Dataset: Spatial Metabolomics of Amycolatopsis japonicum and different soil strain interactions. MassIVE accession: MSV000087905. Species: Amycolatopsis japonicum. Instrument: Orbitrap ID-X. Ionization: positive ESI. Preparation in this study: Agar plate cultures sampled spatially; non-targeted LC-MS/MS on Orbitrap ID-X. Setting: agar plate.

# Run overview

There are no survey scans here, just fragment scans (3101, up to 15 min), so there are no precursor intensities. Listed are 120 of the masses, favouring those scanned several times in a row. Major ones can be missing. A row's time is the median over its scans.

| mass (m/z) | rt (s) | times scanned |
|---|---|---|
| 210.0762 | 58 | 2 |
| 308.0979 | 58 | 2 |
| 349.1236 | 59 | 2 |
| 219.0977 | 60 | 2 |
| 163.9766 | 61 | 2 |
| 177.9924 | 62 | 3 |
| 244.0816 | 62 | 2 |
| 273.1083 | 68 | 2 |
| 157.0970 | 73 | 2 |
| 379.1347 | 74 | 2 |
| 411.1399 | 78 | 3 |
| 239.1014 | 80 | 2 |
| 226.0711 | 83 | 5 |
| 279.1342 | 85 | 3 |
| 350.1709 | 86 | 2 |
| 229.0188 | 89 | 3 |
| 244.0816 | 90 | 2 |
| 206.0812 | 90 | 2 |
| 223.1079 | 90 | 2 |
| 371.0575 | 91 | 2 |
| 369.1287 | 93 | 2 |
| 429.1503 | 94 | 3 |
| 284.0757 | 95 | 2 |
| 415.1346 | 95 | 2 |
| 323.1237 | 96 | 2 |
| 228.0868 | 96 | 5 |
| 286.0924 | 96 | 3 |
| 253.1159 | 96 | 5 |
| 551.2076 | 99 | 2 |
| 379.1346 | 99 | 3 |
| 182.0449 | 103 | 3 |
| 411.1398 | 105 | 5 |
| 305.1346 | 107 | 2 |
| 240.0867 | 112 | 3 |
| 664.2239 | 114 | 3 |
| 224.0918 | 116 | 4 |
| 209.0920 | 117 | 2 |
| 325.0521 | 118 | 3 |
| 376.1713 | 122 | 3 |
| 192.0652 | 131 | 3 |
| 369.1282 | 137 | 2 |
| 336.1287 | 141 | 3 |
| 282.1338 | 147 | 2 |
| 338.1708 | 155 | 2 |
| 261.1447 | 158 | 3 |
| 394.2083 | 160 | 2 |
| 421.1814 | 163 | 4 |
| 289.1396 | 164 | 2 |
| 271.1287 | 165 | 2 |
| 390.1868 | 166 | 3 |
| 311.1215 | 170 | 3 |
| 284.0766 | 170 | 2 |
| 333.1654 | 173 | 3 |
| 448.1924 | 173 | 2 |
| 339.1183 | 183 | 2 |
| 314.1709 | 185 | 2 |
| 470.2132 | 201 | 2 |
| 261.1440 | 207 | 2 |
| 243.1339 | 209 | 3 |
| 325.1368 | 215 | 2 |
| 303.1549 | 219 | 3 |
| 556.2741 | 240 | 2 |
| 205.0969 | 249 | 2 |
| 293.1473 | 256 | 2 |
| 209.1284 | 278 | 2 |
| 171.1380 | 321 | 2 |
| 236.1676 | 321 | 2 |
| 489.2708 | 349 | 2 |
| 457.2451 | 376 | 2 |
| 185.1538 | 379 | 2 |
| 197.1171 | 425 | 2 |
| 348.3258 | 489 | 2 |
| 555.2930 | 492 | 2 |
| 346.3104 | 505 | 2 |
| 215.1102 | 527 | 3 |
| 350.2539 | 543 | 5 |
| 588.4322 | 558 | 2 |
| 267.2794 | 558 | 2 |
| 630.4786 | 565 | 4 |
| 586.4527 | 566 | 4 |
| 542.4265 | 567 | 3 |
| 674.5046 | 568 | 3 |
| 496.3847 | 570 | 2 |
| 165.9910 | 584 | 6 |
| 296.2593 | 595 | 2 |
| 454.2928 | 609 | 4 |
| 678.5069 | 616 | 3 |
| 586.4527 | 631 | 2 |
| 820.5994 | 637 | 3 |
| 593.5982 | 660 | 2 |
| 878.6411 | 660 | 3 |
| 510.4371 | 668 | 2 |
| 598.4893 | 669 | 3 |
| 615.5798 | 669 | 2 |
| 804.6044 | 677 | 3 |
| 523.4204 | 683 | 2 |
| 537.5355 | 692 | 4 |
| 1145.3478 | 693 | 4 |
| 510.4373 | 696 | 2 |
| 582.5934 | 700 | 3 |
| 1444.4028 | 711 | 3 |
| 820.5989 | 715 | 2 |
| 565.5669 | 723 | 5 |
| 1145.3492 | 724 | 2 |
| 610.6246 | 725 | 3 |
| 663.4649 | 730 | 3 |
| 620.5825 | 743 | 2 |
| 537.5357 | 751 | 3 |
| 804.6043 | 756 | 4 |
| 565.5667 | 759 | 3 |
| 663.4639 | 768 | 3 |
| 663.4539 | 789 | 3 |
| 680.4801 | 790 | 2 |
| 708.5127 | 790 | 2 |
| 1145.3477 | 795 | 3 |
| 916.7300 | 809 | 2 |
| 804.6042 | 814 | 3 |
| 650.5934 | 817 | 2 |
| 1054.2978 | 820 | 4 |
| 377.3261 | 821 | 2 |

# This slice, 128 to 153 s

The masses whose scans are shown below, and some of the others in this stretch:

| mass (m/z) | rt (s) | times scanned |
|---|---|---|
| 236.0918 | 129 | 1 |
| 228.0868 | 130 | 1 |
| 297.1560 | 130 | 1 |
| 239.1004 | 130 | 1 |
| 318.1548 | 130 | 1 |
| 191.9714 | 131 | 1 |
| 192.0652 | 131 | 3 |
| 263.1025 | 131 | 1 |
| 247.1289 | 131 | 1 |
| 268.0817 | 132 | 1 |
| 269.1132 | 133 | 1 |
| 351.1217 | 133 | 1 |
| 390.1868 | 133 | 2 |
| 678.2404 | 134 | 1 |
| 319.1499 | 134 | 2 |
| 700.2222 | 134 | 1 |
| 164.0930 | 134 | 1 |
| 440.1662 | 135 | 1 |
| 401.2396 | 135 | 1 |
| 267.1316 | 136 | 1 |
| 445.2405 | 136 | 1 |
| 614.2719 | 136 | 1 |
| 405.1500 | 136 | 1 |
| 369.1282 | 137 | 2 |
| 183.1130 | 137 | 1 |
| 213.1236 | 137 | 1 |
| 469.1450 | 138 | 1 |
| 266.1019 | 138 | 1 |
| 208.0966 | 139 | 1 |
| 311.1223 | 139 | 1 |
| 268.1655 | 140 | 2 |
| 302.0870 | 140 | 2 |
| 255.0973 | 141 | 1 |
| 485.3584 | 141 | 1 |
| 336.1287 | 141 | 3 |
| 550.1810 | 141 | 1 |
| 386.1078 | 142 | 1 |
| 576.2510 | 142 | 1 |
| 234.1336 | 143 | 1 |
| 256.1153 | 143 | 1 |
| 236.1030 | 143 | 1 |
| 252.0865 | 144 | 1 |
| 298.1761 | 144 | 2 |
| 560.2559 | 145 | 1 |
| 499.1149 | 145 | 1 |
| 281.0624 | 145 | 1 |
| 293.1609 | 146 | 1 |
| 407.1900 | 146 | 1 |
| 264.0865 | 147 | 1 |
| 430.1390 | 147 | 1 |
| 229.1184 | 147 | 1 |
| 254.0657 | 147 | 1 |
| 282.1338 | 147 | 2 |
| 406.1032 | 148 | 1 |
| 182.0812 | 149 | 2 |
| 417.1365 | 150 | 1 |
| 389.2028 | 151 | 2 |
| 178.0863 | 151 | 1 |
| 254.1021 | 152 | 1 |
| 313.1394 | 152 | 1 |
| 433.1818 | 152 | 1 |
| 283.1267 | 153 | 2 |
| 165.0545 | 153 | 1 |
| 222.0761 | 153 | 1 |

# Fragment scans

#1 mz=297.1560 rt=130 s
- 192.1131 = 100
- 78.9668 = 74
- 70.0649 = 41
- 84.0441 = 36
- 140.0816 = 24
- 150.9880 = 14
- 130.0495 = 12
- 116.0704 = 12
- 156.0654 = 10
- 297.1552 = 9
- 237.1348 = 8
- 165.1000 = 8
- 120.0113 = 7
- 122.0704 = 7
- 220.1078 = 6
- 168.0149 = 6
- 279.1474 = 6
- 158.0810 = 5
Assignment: C13H21N4O4+; most likely C13H20N4O4 as [M+H]+. No structure assigned.
Annotated peaks: 70.0649: C4H8N+; 84.0441: C4H6NO+; 116.0704: C5H10NO2+; 122.0704: C6H8N3+; 130.0495: C5H8NO3+; 140.0816: C6H10N3O+; 156.0654: C7H10NO3+; 158.0810: C7H12NO3+; 192.1131: C10H14N3O+; 220.1078: C11H14N3O2+; 237.1348: C11H17N4O2+; 297.1552: precursor
Possible structures for C13H20N4O4 [M+H]+ (probability): CC(=O)NC(CCCNc1nc(C)c(O)c(C)n1)C(=O)O (in silico) 12%; CC(=O)NC(CCCNc1nc(C)cc(CO)n1)C(=O)O (in silico) 8%; other 80%

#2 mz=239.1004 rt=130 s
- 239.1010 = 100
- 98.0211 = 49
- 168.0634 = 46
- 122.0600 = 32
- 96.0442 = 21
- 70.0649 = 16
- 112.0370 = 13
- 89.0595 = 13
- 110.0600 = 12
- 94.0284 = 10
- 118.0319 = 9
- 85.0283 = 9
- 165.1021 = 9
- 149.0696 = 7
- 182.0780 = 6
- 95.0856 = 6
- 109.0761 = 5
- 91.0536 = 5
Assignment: Ion formula probably C9H16N2NaO4+. Another ion of the same compound would help confirm this.
Annotated peaks: 70.0649: C4H8N+; 85.0283: C4H5O2+; 89.0595: C4H9O2+; 91.0536: C7H7+; 94.0284: C5H4NO+; 95.0856: C7H11+; 96.0442: C5H6NO+; 98.0211: C2H5NNaO2+; 109.0761: C6H9N2+; 110.0600: C6H8NO+; 112.0370: C3H7NNaO2+; 122.0600: C7H8NO+; 165.1021: C9H13N2O+; 168.0634: C6H11NNaO3+; 182.0780: C7H13NNaO3+; 239.1010: precursor

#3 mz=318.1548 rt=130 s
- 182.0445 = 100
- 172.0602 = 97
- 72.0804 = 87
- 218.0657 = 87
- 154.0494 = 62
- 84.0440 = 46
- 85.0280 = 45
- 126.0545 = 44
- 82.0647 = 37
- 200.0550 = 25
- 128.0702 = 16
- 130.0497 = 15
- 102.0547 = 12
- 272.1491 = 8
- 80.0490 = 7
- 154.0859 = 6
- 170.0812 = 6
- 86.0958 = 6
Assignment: C14H24NO7+; most likely C14H23NO7 as [M+H]+. No structure assigned.
Annotated peaks: 72.0804: C4H10N+; 80.0490: C5H6N+; 82.0647: C5H8N+; 84.0440: C4H6NO+; 85.0280: C4H5O2+; 86.0958: C5H12N+; 102.0547: C4H8NO2+; 126.0545: C6H8NO2+; 128.0702: C6H10NO2+; 130.0497: C5H8NO3+; 154.0494: C7H8NO3+; 154.0859: C8H12NO2+; 170.0812: C8H12NO3+; 172.0602: C7H10NO4+; 200.0550: C8H10NO5+; 218.0657: C8H12NO6+; 272.1491: C13H22NO5+

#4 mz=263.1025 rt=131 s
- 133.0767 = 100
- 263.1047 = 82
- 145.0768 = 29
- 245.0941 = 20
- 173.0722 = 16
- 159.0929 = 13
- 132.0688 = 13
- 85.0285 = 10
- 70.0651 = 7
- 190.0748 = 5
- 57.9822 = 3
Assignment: Low-mass fragments fit 85.0285 C4H5O2+, 70.0651 C4H8N+.

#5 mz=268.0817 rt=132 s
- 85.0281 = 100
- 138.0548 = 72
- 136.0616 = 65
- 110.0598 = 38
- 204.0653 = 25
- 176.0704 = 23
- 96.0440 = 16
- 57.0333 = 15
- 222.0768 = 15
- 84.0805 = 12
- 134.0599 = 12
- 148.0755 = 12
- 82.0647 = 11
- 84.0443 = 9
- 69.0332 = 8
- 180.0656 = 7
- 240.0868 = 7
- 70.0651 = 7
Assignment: The ion is C12H14NO6+.
Annotated peaks: 57.0333: C3H5O+; 69.0332: C4H5O+; 70.0651: C4H8N+; 82.0647: C5H8N+; 84.0443: C4H6NO+; 84.0805: C5H10N+; 85.0281: C4H5O2+; 96.0440: C5H6NO+; 110.0598: C6H8NO+; 134.0599: C8H8NO+; 138.0548: C7H8NO2+; 148.0755: C9H10NO+; 176.0704: C10H10NO2+; 180.0656: C9H10NO3+; 204.0653: C11H10NO3+; 240.0868: C11H14NO5+

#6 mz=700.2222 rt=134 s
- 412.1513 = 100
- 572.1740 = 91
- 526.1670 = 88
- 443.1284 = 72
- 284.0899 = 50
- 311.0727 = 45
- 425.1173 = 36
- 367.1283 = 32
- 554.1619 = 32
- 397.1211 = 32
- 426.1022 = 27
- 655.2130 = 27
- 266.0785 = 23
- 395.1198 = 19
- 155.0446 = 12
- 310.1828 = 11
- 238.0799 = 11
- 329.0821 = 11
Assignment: Neutral losses: C6H10O4 to 554.1619. Low-mass fragments fit 155.0446 C6H7N2O3+.

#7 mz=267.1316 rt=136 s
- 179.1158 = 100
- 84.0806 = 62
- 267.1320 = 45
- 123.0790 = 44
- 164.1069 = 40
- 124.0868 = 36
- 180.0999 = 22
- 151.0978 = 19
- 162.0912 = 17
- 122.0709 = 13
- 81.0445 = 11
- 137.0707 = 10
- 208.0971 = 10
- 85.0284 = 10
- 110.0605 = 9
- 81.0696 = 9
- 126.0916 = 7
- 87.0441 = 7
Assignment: C11H20N2NaO4+; most likely C11H20N2O4 as [M+Na]+. No structure assigned.
Annotated peaks: 81.0445: C4H5N2+; 81.0696: C6H9+; 84.0806: C5H10N+; 85.0284: C4H5O2+; 87.0441: C4H7O2+; 110.0605: C6H8NO+; 137.0707: C7H9N2O+; 162.0912: C10H12NO+; 164.1069: C10H14NO+; 179.1158: C8H16N2NaO+; 180.0999: C8H15NNaO2+; 208.0971: C11H14NO3+; 267.1320: precursor
Possible structures for C11H20N2O4 [M+Na]+ (probability): CC(=O)NCCCCCC(NC(C)=O)C(=O)O (in silico) 8%; CC(=O)NC(CCCCN(C)C(C)=O)C(=O)O (in silico) 7%; other 85%

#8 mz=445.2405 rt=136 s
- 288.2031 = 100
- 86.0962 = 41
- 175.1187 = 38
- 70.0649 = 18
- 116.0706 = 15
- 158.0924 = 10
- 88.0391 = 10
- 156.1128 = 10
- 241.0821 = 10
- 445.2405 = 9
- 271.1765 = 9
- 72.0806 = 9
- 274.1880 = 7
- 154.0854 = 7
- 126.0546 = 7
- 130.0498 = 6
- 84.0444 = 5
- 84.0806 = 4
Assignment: C18H33N6O7+; most likely C18H32N6O7 as [M+H]+. No structure assigned.
Annotated peaks: 70.0649: C4H8N+; 72.0806: C4H10N+; 84.0444: C4H6NO+; 86.0962: C5H12N+; 88.0391: C3H6NO2+; 116.0706: C5H10NO2+; 126.0546: C6H8NO2+; 130.0498: C5H8NO3+; 154.0854: C8H12NO2+; 156.1128: C7H14N3O+; 158.0924: C6H12N3O2+; 175.1187: C6H15N4O2+; 271.1765: C12H23N4O3+; 288.2031: C12H26N5O3+; 445.2405: precursor

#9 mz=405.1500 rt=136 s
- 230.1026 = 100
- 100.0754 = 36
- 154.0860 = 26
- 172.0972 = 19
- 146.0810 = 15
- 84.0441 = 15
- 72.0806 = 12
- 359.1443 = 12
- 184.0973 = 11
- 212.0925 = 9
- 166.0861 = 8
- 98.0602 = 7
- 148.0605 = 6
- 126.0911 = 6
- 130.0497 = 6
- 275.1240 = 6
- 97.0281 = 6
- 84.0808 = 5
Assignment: C16H25N2O10+; most likely C16H24N2O10 as [M+H]+. No structure assigned.
Annotated peaks: 72.0806: C4H10N+; 84.0441: C4H6NO+; 84.0808: C5H10N+; 97.0281: C5H5O2+; 98.0602: C5H8NO+; 100.0754: C5H10NO+; 126.0911: C7H12NO+; 130.0497: C5H8NO3+; 146.0810: C6H12NO3+; 148.0605: C5H10NO4+; 154.0860: C8H12NO2+; 166.0861: C9H12NO2+; 172.0972: C8H14NO3+; 184.0973: C9H14NO3+; 230.1026: C10H16NO5+; 275.1240: C11H19N2O6+; 359.1443: C15H23N2O8+

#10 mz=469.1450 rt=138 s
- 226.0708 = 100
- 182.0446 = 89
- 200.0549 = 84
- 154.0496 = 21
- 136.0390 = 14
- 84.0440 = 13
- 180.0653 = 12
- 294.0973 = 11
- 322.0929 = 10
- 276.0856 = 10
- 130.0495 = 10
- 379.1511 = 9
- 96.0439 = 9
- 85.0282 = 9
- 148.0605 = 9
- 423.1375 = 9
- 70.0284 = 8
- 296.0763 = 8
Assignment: C20H25N2O11+; most likely C20H24N2O11 as [M+H]+. No structure assigned.
Annotated peaks: 70.0284: C3H4NO+; 84.0440: C4H6NO+; 85.0282: C4H5O2+; 96.0439: C5H6NO+; 130.0495: C5H8NO3+; 136.0390: C7H6NO2+; 148.0605: C5H10NO4+; 154.0496: C7H8NO3+; 180.0653: C9H10NO3+; 182.0446: C8H8NO4+; 200.0549: C8H10NO5+; 226.0708: C10H12NO5+; 276.0856: C14H14NO5+; 294.0973: C14H16NO6+; 296.0763: C13H14NO7+

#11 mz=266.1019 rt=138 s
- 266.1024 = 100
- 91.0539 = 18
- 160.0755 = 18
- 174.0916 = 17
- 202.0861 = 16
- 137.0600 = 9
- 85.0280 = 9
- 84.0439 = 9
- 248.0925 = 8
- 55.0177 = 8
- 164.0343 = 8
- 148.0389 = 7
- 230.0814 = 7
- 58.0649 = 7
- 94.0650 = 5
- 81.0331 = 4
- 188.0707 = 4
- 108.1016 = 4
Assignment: The ion is C13H16NO5+.
Annotated peaks: 55.0177: C3H3O+; 58.0649: C3H8N+; 81.0331: C5H5O+; 84.0439: C4H6NO+; 85.0280: C4H5O2+; 91.0539: C7H7+; 94.0650: C6H8N+; 137.0600: C8H9O2+; 148.0389: C8H6NO2+; 160.0755: C10H10NO+; 164.0343: C8H6NO3+; 174.0916: C11H12NO+; 188.0707: C11H10NO2+; 202.0861: C12H12NO2+; 230.0814: C13H12NO3+; 266.1024: precursor

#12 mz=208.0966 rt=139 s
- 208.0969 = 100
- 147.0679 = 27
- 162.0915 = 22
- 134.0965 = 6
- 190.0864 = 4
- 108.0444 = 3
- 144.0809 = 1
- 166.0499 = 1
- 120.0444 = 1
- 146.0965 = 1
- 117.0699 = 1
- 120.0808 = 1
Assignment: C11H14NO3+; most likely C11H13NO3 as [M+H]+. No structure assigned.
Annotated peaks: 108.0444: C6H6NO+; 120.0444: C7H6NO+; 134.0965: C9H12N+; 144.0809: C10H10N+; 147.0679: C9H9NO+•; 162.0915: C10H12NO+; 166.0499: C8H8NO3+; 190.0864: C11H12NO2+; 208.0969: precursor

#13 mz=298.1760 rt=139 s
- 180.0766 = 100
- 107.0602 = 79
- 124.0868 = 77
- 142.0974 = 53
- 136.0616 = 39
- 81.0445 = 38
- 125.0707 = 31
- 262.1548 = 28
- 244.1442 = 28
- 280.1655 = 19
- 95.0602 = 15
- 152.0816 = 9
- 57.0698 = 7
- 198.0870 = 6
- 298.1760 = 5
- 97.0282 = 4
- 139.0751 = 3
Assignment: C14H24N3O4+; most likely C14H23N3O4 as [M+H]+. No structure assigned.
Annotated peaks: 57.0698: C4H9+; 81.0445: C4H5N2+; 95.0602: C5H7N2+; 97.0282: C5H5O2+; 107.0602: C6H7N2+; 124.0868: C6H10N3+; 125.0707: C6H9N2O+; 142.0974: C6H12N3O+; 152.0816: C7H10N3O+; 180.0766: C8H10N3O2+; 198.0870: C8H12N3O3+; 244.1442: C14H18N3O+; 262.1548: C14H20N3O2+; 280.1655: C14H22N3O3+; 298.1760: precursor

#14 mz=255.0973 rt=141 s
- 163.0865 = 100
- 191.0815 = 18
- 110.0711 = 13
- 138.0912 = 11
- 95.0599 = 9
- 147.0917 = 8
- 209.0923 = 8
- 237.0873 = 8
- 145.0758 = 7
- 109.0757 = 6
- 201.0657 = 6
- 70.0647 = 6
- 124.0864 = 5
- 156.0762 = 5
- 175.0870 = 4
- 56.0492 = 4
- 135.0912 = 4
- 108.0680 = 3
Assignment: The ion is C11H15N2O5+.
Annotated peaks: 70.0647: C4H8N+; 95.0599: C5H7N2+; 109.0757: C6H9N2+; 138.0912: C8H12NO+; 145.0758: C9H9N2+; 147.0917: C9H11N2+; 163.0865: C9H11N2O+; 175.0870: C10H11N2O+; 191.0815: C10H11N2O2+; 201.0657: C11H9N2O2+; 209.0923: C10H13N2O3+; 237.0873: C11H13N2O4+

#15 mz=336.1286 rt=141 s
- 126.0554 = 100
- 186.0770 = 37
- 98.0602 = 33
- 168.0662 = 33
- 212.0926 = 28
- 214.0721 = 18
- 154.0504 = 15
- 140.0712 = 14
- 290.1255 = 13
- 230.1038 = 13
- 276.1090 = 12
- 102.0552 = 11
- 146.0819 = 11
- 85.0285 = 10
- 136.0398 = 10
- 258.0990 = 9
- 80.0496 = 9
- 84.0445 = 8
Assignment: Ion formula probably C13H22NO9+. Another ion of the same compound would help confirm this.
Annotated peaks: 80.0496: C5H6N+; 84.0445: C4H6NO+; 85.0285: C4H5O2+; 98.0602: C5H8NO+; 102.0552: C4H8NO2+; 126.0554: C6H8NO2+; 136.0398: C7H6NO2+; 140.0712: C7H10NO2+; 146.0819: C6H12NO3+; 154.0504: C7H8NO3+; 168.0662: C8H10NO3+

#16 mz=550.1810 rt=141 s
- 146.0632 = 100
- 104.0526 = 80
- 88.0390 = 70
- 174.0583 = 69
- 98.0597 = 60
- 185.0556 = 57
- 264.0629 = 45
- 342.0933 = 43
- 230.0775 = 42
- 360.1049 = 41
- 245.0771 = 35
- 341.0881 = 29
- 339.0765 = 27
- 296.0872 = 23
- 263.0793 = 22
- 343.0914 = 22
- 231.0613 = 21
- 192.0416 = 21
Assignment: C20H32N5O11S+; most likely C20H31N5O11S as [M+H]+. No structure assigned.
Annotated peaks: 88.0390: C3H6NO2+; 98.0597: C5H8NO+; 104.0526: C4H10NS+; 146.0632: C6H12NOS+; 174.0583: C7H12NO2S+; 185.0556: C7H9N2O4+; 192.0416: C10H8O4+•; 230.0775: C8H12N3O5+; 231.0613: C8H11N2O6+; 245.0771: C9H13N2O6+; 296.0872: C12H14N3O6+; 342.0933: C13H16N3O8+; 360.1049: C15H20O10+•
Possible structures for C20H31N5O11S [M+H]+ (probability): CSCCC(NC(C)=O)C(=O)NC(CC(=O)O)C(=O)NC(CC(N)=O)C(=O)NC(CCC(=O)O)C(=O)O (in silico) 12%; other 88%

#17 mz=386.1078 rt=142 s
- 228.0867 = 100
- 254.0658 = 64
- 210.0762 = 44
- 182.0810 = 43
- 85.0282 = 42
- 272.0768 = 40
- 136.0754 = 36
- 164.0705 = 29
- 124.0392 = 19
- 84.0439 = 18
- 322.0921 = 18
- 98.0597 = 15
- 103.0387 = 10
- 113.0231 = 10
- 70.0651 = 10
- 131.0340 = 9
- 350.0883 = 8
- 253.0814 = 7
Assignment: Ion formula probably C16H20NO10+.
Annotated peaks: 70.0651: C4H8N+; 84.0439: C4H6NO+; 85.0282: C4H5O2+; 98.0597: C5H8NO+; 103.0387: C4H7O3+; 113.0231: C5H5O3+; 124.0392: C6H6NO2+; 131.0340: C5H7O4+; 136.0754: C8H10NO+; 164.0705: C9H10NO2+; 182.0810: C9H12NO3+; 210.0762: C10H12NO4+; 228.0867: C10H14NO5+; 254.0658: C11H12NO6+; 272.0768: C11H14NO7+; 322.0921: C15H16NO7+

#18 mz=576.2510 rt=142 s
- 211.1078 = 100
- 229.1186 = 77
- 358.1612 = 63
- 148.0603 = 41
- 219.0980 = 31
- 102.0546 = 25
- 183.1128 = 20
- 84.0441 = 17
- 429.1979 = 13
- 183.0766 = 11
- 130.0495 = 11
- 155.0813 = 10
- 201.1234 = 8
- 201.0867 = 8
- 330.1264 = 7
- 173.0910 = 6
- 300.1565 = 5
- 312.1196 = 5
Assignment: [M+H]+ of C23H37N5O12; a weak lead is CC(NC(=O)C(CCC(=O)O)NC(=O)C(CCC(=O)O)NC(=O)C(N)C(C)C)C(=O)NC(CCC(=O)O)C(=O)O or something close to it.
Annotated peaks: 84.0441: C4H6NO+; 102.0546: C4H8NO2+; 130.0495: C5H8NO3+; 148.0603: C5H10NO4+; 155.0813: C7H11N2O2+; 173.0910: C7H13N2O3+; 183.0766: C8H11N2O3+; 183.1128: C9H15N2O2+; 201.0867: C8H13N2O4+; 201.1234: C9H17N2O3+; 211.1078: C10H15N2O3+; 219.0980: C8H15N2O5+; 229.1186: C10H17N2O4+; 358.1612: C15H24N3O7+; 429.1979: C18H29N4O8+
Possible structures for C23H37N5O12 [M+H]+ (probability): CC(NC(=O)C(CCC(=O)O)NC(=O)C(CCC(=O)O)NC(=O)C(N)C(C)C)C(=O)NC(CCC(=O)O)C(=O)O 35%; CC(NC(=O)C(N)CCC(=O)O)C(=O)NC(CCC(=O)O)C(=O)NC(C(=O)NC(CCC(=O)O)C(=O)O)C(C)C (in silico) 4%; other 61%

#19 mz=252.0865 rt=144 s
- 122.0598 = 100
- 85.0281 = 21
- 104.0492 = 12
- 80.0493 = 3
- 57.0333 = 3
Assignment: C12H14NO5+; most likely C12H14NO5 as [M]+. No structure assigned.
Annotated peaks: 85.0281: C4H5O2+; 104.0492: C7H6N+; 122.0598: C7H8NO+
Possible structures (probability): CC(=O)c1ccc[n+](C(CCC(=O)O)C(=O)O)c1 as [M]+ (in silico) 17%; O=C(O)CCC(NC=C1C=CC=CC1=O)C(=O)O as [M+H]+ 3%; other 80%

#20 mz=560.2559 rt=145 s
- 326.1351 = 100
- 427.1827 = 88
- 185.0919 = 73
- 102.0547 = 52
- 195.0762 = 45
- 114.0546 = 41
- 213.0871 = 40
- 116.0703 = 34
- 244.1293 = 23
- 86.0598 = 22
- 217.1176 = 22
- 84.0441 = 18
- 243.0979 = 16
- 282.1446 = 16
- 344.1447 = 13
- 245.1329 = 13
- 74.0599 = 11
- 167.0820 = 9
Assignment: Low-mass fragments fit 116.0703 C5H10NO2+, 114.0546 C5H8NO2+, 102.0547 C4H8NO2+, 86.0598 C4H8NO+, 84.0441 C4H6NO+, 74.0599 C3H8NO+.

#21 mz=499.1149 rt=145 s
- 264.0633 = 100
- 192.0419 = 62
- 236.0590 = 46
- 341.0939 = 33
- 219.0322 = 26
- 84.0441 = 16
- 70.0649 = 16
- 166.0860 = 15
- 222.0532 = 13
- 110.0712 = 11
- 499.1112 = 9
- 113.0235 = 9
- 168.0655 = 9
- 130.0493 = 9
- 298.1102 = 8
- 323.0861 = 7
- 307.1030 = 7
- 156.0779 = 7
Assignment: Low-mass fragments fit 168.0655 C8H10NO3+, 130.0493 C5H8NO3+, 113.0235 C5H5O3+, 110.0712 C5H8N3+, 84.0441 C4H6NO+, 70.0649 C4H8N+.

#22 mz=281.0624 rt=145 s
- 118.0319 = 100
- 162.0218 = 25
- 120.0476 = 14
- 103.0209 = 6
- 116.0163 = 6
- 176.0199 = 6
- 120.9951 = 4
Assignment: C9H17N2O4S2+; most likely C9H16N2O4S2 as [M+H]+. No structure assigned.
Annotated peaks: 103.0209: C4H7OS+; 116.0163: C4H6NOS+; 118.0319: C4H8NOS+; 120.0476: C4H10NOS+; 120.9951: C3H5O3S+; 162.0218: C5H8NO3S+; 176.0199: C6H10NOS2+
Possible structures for C9H16N2O4S2 [M+H]+ (probability): 2-acetamido-3-(2-acetamidoethyldisulfanyl)propanoic acid, CC(=O)NCCSSCC(NC(C)=O)C(=O)O (in silico) 15%; other 85%

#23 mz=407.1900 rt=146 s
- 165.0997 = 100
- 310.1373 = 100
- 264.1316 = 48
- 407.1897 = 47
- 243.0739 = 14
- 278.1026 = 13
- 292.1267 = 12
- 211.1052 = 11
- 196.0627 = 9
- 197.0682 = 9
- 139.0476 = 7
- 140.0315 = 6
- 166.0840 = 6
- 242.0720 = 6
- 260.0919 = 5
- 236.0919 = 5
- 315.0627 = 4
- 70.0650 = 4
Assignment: C17H28N4NaO6+; most likely C17H28N4O6 as [M+Na]+. No structure assigned.
Annotated peaks: 70.0650: C4H8N+; 139.0476: C4H8N2NaO2+; 140.0315: C4H7NNaO3+; 165.0997: C7H14N2NaO+; 166.0840: C7H13NNaO2+; 197.0682: C10H10N2NaO+; 211.1052: C8H16N2NaO3+; 236.0919: C12H14NO4+; 243.0739: C11H12N2NaO3+; 260.0919: C14H14NO4+; 264.1316: C11H19N3NaO3+; 278.1026: C14H16NO5+; 292.1267: C12H19N3NaO4+; 310.1373: C12H21N3NaO5+; 407.1897: precursor
Possible structures for C17H28N4O6 [M+Na]+ (probability): CC(=O)NCCCCC(NC(=O)CNC(C)=O)C(=O)N1CCCC1C(=O)O (in silico) 10%; CC(=O)NCCCCC(NC(=O)C(C)NC=O)C(=O)N1CCCC1C(=O)O (in silico) 3%; other 87%

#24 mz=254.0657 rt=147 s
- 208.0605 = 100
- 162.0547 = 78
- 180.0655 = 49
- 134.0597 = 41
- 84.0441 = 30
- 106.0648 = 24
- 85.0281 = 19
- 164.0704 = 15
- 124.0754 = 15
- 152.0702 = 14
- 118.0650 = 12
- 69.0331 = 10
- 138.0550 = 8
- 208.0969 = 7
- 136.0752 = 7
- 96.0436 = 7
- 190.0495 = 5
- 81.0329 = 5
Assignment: The ion is C11H12NO6+.
Annotated peaks: 69.0331: C4H5O+; 81.0329: C5H5O+; 84.0441: C4H6NO+; 85.0281: C4H5O2+; 96.0436: C5H6NO+; 106.0648: C7H8N+; 118.0650: C8H8N+; 124.0754: C7H10NO+; 134.0597: C8H8NO+; 136.0752: C8H10NO+; 138.0550: C7H8NO2+; 152.0702: C8H10NO2+; 162.0547: C9H8NO2+; 164.0704: C9H10NO2+; 180.0655: C9H10NO3+; 190.0495: C10H8NO3+; 208.0605: C10H10NO4+

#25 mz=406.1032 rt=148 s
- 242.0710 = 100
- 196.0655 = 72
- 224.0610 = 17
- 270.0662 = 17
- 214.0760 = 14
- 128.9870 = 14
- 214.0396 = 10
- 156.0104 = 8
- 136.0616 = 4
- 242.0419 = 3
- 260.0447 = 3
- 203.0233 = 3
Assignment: Level 4: C16H18F3N3O4S | [M+H]+.
Annotated peaks: 224.0610: C13H7FN3+; 242.0710: C10H14N2O3S+•; 270.0662: C14H9FN3O2+

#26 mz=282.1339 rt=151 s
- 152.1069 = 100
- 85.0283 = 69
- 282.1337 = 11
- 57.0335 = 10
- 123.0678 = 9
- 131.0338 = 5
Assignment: Ion formula probably C14H20NO5+.
Annotated peaks: 57.0335: C3H5O+; 85.0283: C4H5O2+; 131.0338: C5H7O4+; 152.1069: C9H14NO+; 282.1337: precursor

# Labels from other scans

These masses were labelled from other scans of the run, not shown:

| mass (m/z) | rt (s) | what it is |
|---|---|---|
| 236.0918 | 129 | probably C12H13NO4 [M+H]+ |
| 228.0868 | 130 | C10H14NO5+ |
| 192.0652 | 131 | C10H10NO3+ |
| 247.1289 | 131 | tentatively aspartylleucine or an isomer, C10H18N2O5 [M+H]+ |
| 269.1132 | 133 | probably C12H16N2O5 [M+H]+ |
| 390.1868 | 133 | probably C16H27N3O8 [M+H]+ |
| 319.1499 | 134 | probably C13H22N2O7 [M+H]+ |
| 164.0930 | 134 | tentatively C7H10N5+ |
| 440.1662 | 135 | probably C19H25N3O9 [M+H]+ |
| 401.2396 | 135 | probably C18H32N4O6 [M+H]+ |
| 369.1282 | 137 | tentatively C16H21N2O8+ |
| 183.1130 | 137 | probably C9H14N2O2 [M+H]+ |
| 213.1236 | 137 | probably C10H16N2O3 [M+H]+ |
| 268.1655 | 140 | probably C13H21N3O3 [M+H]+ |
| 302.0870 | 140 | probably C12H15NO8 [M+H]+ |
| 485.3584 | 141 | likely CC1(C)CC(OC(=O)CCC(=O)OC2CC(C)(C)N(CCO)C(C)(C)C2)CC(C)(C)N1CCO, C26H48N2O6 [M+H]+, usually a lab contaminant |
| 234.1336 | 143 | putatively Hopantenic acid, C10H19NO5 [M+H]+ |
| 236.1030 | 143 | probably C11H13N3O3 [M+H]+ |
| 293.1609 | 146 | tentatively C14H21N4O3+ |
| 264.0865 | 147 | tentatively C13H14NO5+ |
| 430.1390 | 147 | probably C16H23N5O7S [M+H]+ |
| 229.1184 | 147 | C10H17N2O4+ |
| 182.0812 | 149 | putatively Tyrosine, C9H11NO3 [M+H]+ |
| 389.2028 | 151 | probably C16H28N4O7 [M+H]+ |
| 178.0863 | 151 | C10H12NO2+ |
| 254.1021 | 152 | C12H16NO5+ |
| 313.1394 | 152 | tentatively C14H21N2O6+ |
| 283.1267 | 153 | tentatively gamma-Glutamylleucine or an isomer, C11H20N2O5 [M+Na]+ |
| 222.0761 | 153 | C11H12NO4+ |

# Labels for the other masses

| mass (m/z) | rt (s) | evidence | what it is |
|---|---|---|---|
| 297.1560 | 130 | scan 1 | probably C13H20N4O4 [M+H]+ |
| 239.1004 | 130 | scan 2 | tentatively C9H16N2NaO4+ |
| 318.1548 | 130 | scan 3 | probably C14H23NO7 [M+H]+ |
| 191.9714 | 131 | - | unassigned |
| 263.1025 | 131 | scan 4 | unassigned |
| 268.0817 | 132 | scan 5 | C12H14NO6+ |
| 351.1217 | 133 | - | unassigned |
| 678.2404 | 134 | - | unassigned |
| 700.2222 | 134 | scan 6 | unassigned |
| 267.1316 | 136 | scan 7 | probably C11H20N2O4 [M+Na]+ |
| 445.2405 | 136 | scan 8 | probably C18H32N6O7 [M+H]+ |
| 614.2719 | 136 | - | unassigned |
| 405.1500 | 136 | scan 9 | probably C16H24N2O10 [M+H]+ |
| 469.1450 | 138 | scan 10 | probably C20H24N2O11 [M+H]+ |
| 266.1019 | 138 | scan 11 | C13H16NO5+ |
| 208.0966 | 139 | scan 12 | probably C11H13NO3 [M+H]+ |
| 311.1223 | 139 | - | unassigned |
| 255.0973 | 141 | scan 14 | C11H15N2O5+ |
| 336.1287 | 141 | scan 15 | tentatively C13H22NO9+ |
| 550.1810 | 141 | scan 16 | probably C20H31N5O11S [M+H]+ |
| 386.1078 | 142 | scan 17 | tentatively C16H20NO10+ |
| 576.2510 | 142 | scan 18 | tentatively CC(NC(=O)C(CCC(=O)O)NC(=O)C(CCC(=O)O)NC(=O)C(N)C(C)C)C(=O)NC(CCC(=O)O)C(=O)O or an isomer, C23H37N5O12 [M+H]+ |
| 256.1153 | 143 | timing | probably [M+Na]+ of the molecule that gives 234.1336 (putatively Hopantenic acid) |
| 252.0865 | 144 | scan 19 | probably C12H14NO5 [M]+ |
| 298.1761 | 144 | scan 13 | probably C14H23N3O4 [M+H]+ |
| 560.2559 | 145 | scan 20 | unassigned |
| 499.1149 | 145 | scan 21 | unassigned |
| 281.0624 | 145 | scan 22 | probably C9H16N2O4S2 [M+H]+ |
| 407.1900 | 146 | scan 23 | probably C17H28N4O6 [M+Na]+ |
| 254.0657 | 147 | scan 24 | C11H12NO6+ |
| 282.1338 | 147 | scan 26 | tentatively C14H20NO5+ |
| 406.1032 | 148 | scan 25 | probably C16H18F3N3O4S [M+H]+ |
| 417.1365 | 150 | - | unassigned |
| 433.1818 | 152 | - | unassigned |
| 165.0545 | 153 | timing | probably [M+H-NH3]+ of the molecule that gives 182.0812 (putatively Tyrosine) |

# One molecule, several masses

- At 143 s, 2 masses probably come from one molecule, putatively Hopantenic acid (C10H19NO5): 234.1336 [M+H]+ and 256.1153 [M+Na]+.
- At 149 s, 2 masses probably come from one molecule, putatively Tyrosine (C9H11NO3): 182.0812 [M+H]+ and 165.0545 [M+H-NH3]+.